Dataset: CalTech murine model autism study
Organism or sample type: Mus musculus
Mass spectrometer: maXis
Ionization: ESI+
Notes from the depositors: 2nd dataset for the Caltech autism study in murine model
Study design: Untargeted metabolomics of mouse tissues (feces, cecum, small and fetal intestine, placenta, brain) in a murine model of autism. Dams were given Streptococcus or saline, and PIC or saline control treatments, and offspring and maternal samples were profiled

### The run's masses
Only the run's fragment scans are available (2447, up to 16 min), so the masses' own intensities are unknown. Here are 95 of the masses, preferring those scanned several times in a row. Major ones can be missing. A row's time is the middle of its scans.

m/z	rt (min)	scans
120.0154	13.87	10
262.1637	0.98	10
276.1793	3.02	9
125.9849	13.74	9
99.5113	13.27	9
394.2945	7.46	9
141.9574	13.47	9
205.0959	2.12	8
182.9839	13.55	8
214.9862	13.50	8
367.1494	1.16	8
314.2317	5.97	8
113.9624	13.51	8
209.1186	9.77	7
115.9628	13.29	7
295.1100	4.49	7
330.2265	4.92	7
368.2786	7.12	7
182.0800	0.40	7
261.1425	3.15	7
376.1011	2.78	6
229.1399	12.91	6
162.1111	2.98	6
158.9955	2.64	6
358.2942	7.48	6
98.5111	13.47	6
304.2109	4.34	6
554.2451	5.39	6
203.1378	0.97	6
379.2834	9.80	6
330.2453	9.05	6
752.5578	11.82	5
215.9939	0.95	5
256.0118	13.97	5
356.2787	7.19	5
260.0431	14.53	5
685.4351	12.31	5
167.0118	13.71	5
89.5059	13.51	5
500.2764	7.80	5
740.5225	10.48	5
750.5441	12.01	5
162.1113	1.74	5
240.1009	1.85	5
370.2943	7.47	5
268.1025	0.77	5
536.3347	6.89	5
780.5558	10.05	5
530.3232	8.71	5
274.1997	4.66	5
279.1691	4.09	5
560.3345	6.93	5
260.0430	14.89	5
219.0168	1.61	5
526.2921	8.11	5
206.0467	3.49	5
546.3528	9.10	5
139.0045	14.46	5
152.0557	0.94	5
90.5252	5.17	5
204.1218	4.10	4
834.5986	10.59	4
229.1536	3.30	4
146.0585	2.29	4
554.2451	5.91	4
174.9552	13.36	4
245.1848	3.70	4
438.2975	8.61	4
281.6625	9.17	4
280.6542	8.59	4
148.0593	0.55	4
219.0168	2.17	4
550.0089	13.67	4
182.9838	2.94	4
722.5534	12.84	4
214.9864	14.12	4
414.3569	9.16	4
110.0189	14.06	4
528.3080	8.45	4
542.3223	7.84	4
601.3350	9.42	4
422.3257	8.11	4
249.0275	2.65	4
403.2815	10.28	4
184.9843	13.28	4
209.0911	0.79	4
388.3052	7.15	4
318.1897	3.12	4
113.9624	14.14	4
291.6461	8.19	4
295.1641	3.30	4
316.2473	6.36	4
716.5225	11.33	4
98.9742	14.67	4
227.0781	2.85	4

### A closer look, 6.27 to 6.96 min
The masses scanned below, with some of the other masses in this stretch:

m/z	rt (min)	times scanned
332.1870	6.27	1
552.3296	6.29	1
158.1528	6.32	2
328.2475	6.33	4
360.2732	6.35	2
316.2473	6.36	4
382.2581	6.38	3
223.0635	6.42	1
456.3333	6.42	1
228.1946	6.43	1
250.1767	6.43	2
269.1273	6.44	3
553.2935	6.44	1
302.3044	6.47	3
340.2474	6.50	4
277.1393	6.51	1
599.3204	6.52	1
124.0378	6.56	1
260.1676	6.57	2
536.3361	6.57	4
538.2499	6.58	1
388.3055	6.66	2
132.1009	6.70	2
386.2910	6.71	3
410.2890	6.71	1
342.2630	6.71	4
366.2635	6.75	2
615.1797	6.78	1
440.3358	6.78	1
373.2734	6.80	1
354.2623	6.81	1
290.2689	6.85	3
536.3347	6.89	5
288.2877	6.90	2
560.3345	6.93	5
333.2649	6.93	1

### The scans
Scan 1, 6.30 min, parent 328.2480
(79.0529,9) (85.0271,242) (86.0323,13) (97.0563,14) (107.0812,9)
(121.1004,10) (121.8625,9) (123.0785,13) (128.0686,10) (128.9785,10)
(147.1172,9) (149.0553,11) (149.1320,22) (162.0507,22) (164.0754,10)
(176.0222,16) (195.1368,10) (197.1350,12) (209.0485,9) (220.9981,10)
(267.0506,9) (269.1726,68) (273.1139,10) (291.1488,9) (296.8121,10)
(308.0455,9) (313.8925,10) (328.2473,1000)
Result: Ion formula C18H34NO4+; adduct and structure open. (p = 0.90). Class: Fatty Acyls.
Peaks: m/z 328.2473 C18H34NO4+ (precursor) | m/z 269.1726 C15H25O4+ loss of C3H9N | m/z 195.1368 C12H19O2+ loss of C6H15NO2 | m/z 149.1320 C11H17+ loss of C7H17NO4 | m/z 123.0785 C8H11O+ | m/z 121.1004 C9H13+ | m/z 85.0271 C4H5O2+

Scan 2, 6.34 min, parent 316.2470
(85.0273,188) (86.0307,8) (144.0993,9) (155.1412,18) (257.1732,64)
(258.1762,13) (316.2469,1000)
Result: CAR 10:0, C17H33NO4, [M+H]+; acylcarnitine by its class-specific fragments. The spectrum gives chain length, not branching or attachment site.
Peaks: m/z 316.2469 C17H34NO4+ (precursor) | m/z 257.1732 C14H25O4+ loss of C3H9N | m/z 155.1412 C10H19O+ loss of C7H15NO3 | m/z 85.0273 C4H5O2+

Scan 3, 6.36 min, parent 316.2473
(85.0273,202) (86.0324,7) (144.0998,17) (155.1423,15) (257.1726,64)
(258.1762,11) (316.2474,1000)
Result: Level 3: CAR 10:0 | C17H33NO4 | [M+H]+.
Peaks: m/z 316.2474 C17H34NO4+ (precursor) | m/z 257.1726 C14H25O4+ loss of C3H9N | m/z 155.1423 C10H19O+ loss of C7H15NO3 | m/z 144.0998 C7H14NO2+ loss of C10H20O2 | m/z 85.0273 C4H5O2+

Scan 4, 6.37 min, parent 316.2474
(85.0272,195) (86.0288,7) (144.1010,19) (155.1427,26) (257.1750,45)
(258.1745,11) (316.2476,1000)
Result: [M+H]+ of CAR 10:0, C17H33NO4 (rule-based lipid annotation). The spectrum gives chain length, not branching or attachment site.
Peaks: m/z 316.2476 C17H34NO4+ (precursor) | m/z 257.1750 C14H25O4+ loss of C3H9N | m/z 155.1427 C10H19O+ loss of C7H15NO3 | m/z 144.1010 C7H14NO2+ loss of C10H20O2 | m/z 85.0272 C4H5O2+

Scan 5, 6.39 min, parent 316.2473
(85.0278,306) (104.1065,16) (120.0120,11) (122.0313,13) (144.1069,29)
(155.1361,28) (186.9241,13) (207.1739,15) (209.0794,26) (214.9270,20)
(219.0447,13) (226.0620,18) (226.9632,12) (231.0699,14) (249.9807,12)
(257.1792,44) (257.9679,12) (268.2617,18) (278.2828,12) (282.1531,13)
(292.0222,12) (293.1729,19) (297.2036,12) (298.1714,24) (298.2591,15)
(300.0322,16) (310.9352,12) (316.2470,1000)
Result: Ion formula C17H34NO4+; adduct and structure open. (p = 0.93). Class: Fatty Acyls.
Peaks: m/z 316.2470 C17H34NO4+ (precursor) | m/z 207.1739 C14H23O+ | m/z 104.1065 C5H14NO+ | m/z 85.0278 C4H5O2+

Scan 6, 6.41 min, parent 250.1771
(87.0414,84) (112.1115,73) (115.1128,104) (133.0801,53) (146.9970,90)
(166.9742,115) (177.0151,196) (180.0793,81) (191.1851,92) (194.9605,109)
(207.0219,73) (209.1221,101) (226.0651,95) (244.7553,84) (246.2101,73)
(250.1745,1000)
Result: Ion formula C13H25NNaO2+; adduct and structure open. This ion alone may not settle the call.

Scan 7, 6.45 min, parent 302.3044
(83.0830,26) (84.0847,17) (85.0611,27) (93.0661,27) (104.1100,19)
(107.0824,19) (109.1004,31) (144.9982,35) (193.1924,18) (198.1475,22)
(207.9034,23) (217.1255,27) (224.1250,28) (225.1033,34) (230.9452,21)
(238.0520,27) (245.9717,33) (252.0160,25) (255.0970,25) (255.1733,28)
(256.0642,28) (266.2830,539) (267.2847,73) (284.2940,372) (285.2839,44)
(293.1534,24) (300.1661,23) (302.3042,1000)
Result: C18H40NO2+; most likely C18H39NO2 as [M+H]+. No structure assigned. (p = 0.90).
Peaks: m/z 302.3042 C18H40NO2+ (precursor) | m/z 284.2940 C18H38NO+ loss of H2O | m/z 266.2830 C18H36N+ loss of 2 H2O | m/z 109.1004 C8H13+

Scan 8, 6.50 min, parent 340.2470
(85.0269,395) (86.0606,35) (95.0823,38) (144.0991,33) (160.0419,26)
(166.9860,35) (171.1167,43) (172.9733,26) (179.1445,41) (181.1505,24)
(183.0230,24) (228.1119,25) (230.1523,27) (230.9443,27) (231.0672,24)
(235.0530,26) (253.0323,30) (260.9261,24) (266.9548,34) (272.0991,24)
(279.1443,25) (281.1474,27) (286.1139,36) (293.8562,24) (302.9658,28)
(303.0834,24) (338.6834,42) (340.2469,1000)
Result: Ion formula C19H34NO4+; adduct and structure open. (p = 0.94).
Peaks: m/z 340.2469 C19H34NO4+ (precursor) | m/z 171.1167 C13H15+ | m/z 86.0606 C4H8NO+ | m/z 85.0269 C4H5O2+

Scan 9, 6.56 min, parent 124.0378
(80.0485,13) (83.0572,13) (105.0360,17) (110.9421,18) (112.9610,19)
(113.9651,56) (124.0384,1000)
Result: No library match. No confident formula. Precursor loses CO2 to 80.0485. By mass alone: 80.0485 C5H6N+.

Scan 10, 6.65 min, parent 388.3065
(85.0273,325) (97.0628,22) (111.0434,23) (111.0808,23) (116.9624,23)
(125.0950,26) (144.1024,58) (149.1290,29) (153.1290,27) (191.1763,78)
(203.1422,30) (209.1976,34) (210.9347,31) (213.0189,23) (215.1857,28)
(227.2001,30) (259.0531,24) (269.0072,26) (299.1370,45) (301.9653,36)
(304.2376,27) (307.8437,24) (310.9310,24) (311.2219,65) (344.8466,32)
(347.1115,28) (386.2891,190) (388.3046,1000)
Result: acylcarnitine; CAR 14:0;O; C21H41NO5; [M+H]+.
Peaks: m/z 388.3046 C21H42NO5+ (precursor) | m/z 311.2219 C18H31O4+ | m/z 227.2001 C14H27O2+ loss of C7H15NO3 | m/z 203.1422 C14H19O+ | m/z 125.0950 C8H13O+ | m/z 111.0808 C7H11O+ | m/z 111.0434 C6H7O2+ | m/z 97.0628 C6H9O+ | m/z 85.0273 C4H5O2+

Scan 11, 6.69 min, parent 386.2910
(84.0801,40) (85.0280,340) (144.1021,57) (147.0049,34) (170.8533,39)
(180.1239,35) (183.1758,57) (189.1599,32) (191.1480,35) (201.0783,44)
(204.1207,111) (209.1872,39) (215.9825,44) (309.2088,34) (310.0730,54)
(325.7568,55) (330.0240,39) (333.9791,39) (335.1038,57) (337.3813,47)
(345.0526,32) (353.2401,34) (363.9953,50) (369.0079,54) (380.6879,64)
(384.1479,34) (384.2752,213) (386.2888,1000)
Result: Fragments are those of a acylcarnitine. Mass fits CAR 14:1;O, C21H39NO5, as [M+H]+.
Peaks: m/z 386.2888 C21H40NO5+ (precursor) | m/z 209.1872 C14H25O+ loss of C7H15NO4 | m/z 204.1207 C9H18NO4+ loss of C12H22O | m/z 144.1021 C7H14NO2+ | m/z 85.0280 C4H5O2+ | m/z 84.0801 C5H10N+

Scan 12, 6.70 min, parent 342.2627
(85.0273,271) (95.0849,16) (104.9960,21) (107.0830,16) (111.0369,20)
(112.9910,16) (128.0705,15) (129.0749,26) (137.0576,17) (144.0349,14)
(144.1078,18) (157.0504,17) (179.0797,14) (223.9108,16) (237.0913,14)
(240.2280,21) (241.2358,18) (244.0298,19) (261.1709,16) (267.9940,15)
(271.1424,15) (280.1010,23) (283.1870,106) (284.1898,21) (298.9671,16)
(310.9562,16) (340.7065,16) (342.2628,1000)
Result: Ion formula C19H36NO4+; adduct and structure open. (p = 0.98). Class: Fatty Acyls.
Peaks: m/z 342.2628 C19H36NO4+ (precursor) | m/z 283.1870 C16H27O4+ loss of C3H9N | m/z 137.0576 C8H9O2+ | m/z 128.0705 C6H10NO2+ | m/z 95.0849 C7H11+ | m/z 85.0273 C4H5O2+

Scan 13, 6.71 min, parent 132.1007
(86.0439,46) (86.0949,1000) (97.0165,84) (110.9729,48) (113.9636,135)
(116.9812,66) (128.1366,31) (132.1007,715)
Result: C6H14NO2+; most likely C6H13NO2 as [M+H]+. No structure assigned. (p = 0.97).
Peaks: m/z 132.1007 C6H14NO2+ (precursor) | m/z 86.0949 C5H12N+ loss of CH2O2
Candidates for C6H13NO2 [M+H]+, with the chance of each: Leucine, CC(C)CC(N)C(=O)O 29% | Isoleucine, CCC(C)C(N)C(=O)O 6% | none of these 65%

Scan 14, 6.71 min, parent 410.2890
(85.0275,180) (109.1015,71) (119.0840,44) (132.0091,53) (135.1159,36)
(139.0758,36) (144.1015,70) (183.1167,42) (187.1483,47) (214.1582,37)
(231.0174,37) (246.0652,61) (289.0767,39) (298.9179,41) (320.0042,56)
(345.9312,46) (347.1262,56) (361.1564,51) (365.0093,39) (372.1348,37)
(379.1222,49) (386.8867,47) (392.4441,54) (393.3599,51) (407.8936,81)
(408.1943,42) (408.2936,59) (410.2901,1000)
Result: Comes out with scan 10, and the two masses fit one molecule, C21H41NO5, as [M+H]+ there and [M+Na]+ here. Going by this scan only: Lipid: CAR 16:3;O (C23H39NO5, [M+H]+). The places of the oxygens and of any double bond are not determined.
Peaks: m/z 410.2901 C23H40NO5+ (precursor) | m/z 214.1582 C15H20N+ | m/z 187.1483 C14H19+ | m/z 183.1167 C14H15+ | m/z 144.1015 C7H14NO2+ | m/z 135.1159 C10H15+ | m/z 119.0840 C9H11+ | m/z 109.1015 C8H13+ | m/z 85.0275 C4H5O2+

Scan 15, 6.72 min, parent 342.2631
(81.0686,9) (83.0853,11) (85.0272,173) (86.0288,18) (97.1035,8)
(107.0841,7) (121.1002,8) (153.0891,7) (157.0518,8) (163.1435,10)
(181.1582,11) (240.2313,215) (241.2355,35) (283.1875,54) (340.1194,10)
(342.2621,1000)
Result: Level 3: CAR 12:1 | C19H35NO4 | [M+H]+. The chain is known only by its carbons and double bonds.
Peaks: m/z 342.2621 C19H36NO4+ (precursor) | m/z 283.1875 C16H27O4+ loss of C3H9N | m/z 240.2313 C15H30NO+ loss of C4H6O3 | m/z 181.1582 C12H21O+ loss of C7H15NO3 | m/z 85.0272 C4H5O2+ | m/z 83.0853 C6H11+ | m/z 81.0686 C6H9+

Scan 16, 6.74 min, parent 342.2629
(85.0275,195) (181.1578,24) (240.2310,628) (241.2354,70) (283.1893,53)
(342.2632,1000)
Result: Ion formula C19H36NO4+; adduct and structure open. (p = 1.00).
Peaks: m/z 342.2632 C19H36NO4+ (precursor) | m/z 283.1893 C16H27O4+ loss of C3H9N | m/z 240.2310 C15H30NO+ loss of C4H6O3 | m/z 85.0275 C4H5O2+

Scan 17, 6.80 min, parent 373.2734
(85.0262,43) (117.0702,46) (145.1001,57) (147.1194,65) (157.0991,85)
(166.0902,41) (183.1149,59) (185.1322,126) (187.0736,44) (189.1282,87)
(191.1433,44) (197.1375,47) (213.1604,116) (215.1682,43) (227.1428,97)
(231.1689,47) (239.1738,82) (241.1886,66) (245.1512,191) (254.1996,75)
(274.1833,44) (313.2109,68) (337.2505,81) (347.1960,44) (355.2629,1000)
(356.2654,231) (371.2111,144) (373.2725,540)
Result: cholic acid, CC(CCC(=O)O)C1CCC2C3C(O)CC4CC(O)CCC4(C)C3CC(O)C12C or a close isomer (C24H40O5, [M+H-2H2O]+). (p = 0.94).
Peaks: m/z 373.2725 C24H37O3+ (precursor) | m/z 355.2629 C24H35O2+ loss of H2O | m/z 337.2505 C24H33O+ loss of 2 H2O | m/z 245.1512 C16H21O2+ loss of C8H16O | m/z 227.1428 C16H19O+ loss of C8H18O2 | m/z 187.0736 C12H11O2+ loss of C12H26O | m/z 185.1322 C14H17+ loss of C10H20O3 | m/z 183.1149 C14H15+ loss of C10H22O3 | m/z 157.0991 C12H13+ | m/z 145.1001 C11H13+ | m/z 117.0702 C9H9+
Candidates for C24H40O5 [M+H-2H2O]+, with the chance of each: cholic acid, CC(CCC(=O)O)C1CCC2C3C(O)CC4CC(O)CCC4(C)C3CC(O)C12C 46% | CC(CCC(=O)O)C1CCC2C3C(O)CC4(O)CCCCC4(C)C3CC(O)C12C 6% | 3alpha,12alpha,15alpha-Trihydroxy-5beta-cholan-24-oic Acid, CC(CCC(=O)O)C1CC(O)C2C3CCC4CC(O)CCC4(C)C3CC(O)C12C 3% | CC(CCC(=O)O)C1CC2C3C(O)CC4CC(O)CCC4(C)C3CC(O)C2(C)C1 3% | none of these 42%

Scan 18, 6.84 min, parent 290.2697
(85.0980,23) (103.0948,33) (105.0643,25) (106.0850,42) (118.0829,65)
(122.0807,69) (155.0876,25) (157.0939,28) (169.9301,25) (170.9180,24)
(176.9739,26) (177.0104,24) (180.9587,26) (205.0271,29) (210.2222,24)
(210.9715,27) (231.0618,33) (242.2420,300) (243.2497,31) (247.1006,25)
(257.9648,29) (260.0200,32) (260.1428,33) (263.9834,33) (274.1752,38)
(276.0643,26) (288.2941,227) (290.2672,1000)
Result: Best ion formula, uncertain: C16H36NO3+. A better scan would help confirm this.

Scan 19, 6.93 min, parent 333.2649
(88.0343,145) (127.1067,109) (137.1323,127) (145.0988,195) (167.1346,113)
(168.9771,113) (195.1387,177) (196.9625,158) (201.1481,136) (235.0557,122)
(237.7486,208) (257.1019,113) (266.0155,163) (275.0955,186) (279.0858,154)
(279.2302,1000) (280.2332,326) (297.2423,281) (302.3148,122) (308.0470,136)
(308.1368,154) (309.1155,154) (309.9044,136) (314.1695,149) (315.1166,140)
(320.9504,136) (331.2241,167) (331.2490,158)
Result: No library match. No confident formula. Precursor loses 2 H2O to 297.2423, 3 H2O to 279.2302.

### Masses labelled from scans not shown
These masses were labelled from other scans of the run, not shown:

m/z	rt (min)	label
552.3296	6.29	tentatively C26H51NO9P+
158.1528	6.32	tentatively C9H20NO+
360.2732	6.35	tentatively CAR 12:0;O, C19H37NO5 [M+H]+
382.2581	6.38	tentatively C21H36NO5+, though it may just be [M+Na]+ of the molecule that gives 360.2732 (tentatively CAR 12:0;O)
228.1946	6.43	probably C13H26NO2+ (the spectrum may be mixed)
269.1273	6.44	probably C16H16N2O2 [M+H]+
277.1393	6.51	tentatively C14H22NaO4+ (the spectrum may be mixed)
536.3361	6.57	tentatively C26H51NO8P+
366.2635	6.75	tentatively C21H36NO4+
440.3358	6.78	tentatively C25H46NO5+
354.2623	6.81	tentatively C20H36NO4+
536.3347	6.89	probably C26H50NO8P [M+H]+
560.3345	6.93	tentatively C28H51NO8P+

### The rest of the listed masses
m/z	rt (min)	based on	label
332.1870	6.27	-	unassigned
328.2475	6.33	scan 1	C18H34NO4+
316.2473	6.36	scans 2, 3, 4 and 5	CAR 10:0, C17H33NO4 [M+H]+
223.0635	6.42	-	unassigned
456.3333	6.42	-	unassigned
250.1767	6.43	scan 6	probably C13H25NNaO2+
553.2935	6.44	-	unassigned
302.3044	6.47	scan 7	probably C18H39NO2 [M+H]+
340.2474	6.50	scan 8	C19H34NO4+
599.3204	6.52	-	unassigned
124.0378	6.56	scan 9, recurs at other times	unassigned (perhaps background, or a peak's tail)
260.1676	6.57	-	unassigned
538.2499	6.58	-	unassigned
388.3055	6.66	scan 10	CAR 14:0;O, C21H41NO5 [M+H]+
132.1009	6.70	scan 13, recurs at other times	probably C6H13NO2 [M+H]+ (perhaps background, or a peak's tail)
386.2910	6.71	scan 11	CAR 14:1;O, C21H39NO5 [M+H]+
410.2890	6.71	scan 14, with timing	CAR 16:3;O, C23H39NO5 [M+H]+, though it may just be [M+Na]+ of the molecule that gives 388.3055 (CAR 14:0;O)
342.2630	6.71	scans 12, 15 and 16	CAR 12:1, C19H35NO4 [M+H]+
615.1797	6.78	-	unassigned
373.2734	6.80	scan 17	cholic acid or an isomer, C24H40O5 [M+H-2H2O]+
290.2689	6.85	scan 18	tentatively C16H36NO3+
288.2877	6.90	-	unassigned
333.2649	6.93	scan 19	unassigned